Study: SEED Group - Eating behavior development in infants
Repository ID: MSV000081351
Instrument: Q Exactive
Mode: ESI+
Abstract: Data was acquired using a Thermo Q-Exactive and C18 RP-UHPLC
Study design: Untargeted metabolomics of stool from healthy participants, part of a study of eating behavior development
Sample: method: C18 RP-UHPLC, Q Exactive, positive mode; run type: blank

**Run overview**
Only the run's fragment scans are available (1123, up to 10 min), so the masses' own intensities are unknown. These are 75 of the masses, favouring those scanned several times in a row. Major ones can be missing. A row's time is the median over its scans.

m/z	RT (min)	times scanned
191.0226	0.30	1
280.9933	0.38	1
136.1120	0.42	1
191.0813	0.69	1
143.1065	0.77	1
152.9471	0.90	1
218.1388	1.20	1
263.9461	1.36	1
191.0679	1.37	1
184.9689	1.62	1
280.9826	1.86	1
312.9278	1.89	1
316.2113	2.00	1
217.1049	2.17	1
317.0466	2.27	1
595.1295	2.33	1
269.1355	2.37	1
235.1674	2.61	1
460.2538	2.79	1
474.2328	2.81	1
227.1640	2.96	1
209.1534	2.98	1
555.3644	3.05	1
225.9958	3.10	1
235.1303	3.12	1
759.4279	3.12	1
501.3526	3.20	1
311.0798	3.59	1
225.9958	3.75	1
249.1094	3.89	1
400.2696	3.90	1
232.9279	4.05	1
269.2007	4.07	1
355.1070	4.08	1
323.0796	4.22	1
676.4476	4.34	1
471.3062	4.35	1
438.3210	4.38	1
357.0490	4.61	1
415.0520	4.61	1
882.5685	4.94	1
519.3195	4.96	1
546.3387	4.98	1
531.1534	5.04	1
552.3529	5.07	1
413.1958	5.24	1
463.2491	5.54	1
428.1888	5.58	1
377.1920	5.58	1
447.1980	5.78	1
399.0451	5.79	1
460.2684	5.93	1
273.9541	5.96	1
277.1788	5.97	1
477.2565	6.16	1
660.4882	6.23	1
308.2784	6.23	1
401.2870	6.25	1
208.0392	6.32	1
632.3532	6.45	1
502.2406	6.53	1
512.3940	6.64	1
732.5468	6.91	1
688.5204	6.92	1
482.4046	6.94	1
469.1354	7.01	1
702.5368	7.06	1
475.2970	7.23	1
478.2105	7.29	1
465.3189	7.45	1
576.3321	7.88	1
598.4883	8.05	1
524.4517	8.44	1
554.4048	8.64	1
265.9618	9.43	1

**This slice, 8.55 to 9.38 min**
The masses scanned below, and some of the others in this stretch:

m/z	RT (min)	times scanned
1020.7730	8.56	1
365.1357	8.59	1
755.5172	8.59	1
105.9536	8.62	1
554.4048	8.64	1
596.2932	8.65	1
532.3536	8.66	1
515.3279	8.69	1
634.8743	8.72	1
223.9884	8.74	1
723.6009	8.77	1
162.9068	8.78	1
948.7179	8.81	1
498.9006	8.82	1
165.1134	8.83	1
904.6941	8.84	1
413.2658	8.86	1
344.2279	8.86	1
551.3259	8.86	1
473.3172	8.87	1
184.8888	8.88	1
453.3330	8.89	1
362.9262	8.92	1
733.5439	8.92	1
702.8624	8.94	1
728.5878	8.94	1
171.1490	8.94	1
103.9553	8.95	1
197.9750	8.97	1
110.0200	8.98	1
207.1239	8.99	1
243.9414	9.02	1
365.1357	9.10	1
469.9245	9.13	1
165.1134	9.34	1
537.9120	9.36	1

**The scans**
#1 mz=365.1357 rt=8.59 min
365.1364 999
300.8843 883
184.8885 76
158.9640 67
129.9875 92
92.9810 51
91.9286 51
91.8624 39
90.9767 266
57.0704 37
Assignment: Ion formula C20H22NaO5+; adduct and structure open. This ion alone may not settle the call. Much of the strong signal is not assigned to this ion.

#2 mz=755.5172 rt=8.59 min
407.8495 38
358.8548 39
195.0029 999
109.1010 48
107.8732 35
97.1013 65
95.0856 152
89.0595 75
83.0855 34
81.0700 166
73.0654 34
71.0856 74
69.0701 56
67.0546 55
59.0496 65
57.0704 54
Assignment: Fragments with one fitting formula: 97.1013 C7H13+, 95.0856 C7H11+, 89.0595 C4H9O2+, 81.0700 C6H9+, 71.0856 C5H11+.

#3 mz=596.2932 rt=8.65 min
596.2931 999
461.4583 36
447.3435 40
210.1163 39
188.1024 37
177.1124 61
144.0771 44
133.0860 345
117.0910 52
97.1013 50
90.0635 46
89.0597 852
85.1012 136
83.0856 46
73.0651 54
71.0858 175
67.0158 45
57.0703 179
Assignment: Fragments with one fitting formula: 133.0860 C6H13O3+, 89.0597 C4H9O2+, 85.1012 C6H13+, 71.0858 C5H11+, 57.0703 C4H9+. Often a marker: 133.0860 (polyethylene glycol unit), 89.0597 (polyethylene glycol unit); isomers are possible.

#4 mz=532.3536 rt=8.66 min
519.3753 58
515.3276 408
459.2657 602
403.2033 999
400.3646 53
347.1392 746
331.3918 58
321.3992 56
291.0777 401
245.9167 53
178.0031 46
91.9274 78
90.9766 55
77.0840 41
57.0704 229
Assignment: Precursor loses NH3 to 515.3276. Fragments with one fitting formula: 57.0704 C4H9+.

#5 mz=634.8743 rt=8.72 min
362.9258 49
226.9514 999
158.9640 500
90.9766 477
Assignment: Reads as salt cluster ion. Estimated probability 0.80.

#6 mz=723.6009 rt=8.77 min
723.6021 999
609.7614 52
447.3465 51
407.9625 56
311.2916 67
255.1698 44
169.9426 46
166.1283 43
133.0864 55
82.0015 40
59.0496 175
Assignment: Fragments with one fitting formula: 133.0864 C6H13O3+, 59.0496 C3H7O+. Often a marker: 133.0864 (polyethylene glycol unit); isomers are possible.

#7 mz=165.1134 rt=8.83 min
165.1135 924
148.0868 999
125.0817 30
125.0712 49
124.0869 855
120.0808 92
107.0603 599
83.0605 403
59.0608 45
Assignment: Assigned ions: 148.0868 C8H10N3+, 124.0869 C6H10N3+. Ion formula C8H13N4+; adduct and structure open. Estimated probability 1.00.

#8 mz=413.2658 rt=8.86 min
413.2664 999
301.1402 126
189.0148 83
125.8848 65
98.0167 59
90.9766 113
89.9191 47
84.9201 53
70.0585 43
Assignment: Tentatively Dioctyl Phthalate, CCCCCCCCOC(=O)c1ccccc1C(=O)OCCCCCCCC or a related isomer (C24H38O4, [M+Na]+).

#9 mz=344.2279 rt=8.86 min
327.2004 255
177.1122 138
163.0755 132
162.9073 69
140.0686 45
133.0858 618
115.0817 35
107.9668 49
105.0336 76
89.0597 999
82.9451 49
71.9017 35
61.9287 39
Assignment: C14H30O8, seen as [M+NH4]+; assigned to heptaethylene glycol, OCCOCCOCCOCCOCCOCCOCCO. Estimated probability 0.93. Class: Organooxygen compounds.
Possible structures for C14H30O8 [M+NH4]+ (probability):
  heptaethylene glycol, OCCOCCOCCOCCOCCOCCOCCO (93%)
  other (7%)

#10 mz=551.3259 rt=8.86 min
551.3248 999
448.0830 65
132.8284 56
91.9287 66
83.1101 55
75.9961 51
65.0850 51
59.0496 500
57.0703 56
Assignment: Fragments with one fitting formula: 59.0496 C3H7O+, 57.0703 C4H9+.

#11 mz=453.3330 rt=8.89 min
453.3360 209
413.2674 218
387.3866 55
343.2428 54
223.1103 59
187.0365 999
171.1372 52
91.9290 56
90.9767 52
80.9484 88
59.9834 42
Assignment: Tentative formulas, best first: C23H50O6P+, score 0.20.

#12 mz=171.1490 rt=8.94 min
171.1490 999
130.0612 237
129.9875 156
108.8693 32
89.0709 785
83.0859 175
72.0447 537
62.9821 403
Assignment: Ion C9H19N2O+, likely [M+H]+ of C9H18N2O; structure open. Estimated probability 0.96.
Possible structures for C9H18N2O [M+H]+ (probability):
  3-Cyclohexyl-1,1-dimethylurea, CN(C)C(=O)NC1CCCCC1 (17%)
  other (83%)

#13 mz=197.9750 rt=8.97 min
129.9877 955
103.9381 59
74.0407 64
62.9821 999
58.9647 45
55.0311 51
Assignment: Reads as inorganic or metal-containing ion. Estimated probability 0.65.

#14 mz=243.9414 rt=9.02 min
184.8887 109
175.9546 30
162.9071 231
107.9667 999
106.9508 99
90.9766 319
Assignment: Reads as inorganic or metal-containing ion. Estimated probability 0.80.

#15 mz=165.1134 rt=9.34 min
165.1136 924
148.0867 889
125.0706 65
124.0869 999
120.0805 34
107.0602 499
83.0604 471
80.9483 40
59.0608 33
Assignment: Ion formula C8H13N4+; adduct and structure open. Estimated probability 1.00.

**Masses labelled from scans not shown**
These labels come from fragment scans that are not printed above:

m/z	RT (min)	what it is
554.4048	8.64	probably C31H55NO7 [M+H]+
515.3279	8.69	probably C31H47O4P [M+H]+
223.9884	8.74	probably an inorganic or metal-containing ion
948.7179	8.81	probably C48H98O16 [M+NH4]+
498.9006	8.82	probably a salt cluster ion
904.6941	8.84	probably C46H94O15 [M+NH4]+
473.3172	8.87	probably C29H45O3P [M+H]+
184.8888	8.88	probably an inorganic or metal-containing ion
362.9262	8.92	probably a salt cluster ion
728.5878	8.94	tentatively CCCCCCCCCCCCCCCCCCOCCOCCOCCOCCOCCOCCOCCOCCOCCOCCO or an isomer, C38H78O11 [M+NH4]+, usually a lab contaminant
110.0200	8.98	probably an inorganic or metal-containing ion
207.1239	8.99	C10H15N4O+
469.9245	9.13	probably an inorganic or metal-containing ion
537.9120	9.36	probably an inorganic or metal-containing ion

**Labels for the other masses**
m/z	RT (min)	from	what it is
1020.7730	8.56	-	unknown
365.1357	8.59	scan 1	probably C20H22NaO5+ (the spectrum may be mixed)
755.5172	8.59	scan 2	unknown
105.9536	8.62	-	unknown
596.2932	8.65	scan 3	unknown
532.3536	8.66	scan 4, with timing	probably [M+NH4]+ of the molecule that gives 515.3279 (C31H47O4P)
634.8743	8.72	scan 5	probably a salt cluster ion
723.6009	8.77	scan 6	unknown
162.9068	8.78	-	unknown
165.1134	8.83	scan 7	C8H13N4+
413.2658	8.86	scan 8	tentatively Dioctyl Phthalate or an isomer, C24H38O4 [M+Na]+, usually a lab contaminant
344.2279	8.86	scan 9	heptaethylene glycol, C14H30O8 [M+NH4]+, usually a lab contaminant
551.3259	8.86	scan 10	unknown
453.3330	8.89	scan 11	unknown
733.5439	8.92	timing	probably [M+Na]+ of the molecule that gives 728.5878 (C38H78O11), usually a lab contaminant
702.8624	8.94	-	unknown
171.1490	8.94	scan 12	probably C9H18N2O [M+H]+
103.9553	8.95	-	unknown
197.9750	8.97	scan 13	probably an inorganic or metal-containing ion
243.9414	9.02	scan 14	probably an inorganic or metal-containing ion
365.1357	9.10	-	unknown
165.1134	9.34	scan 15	C8H13N4+

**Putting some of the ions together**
- At 8.69 min, 2 masses probably come from one molecule, C31H47O4P: 515.3279 [M+H]+ and 532.3536 [M+NH4]+.
- At 8.94 min, 2 masses probably come from one molecule, tentatively CCCCCCCCCCCCCCCCCCOCCOCCOCCOCCOCCOCCOCCOCCOCCOCCO or an isomer (C38H78O11), usually a lab contaminant: 728.5878 [M+NH4]+ and 733.5439 [M+Na]+.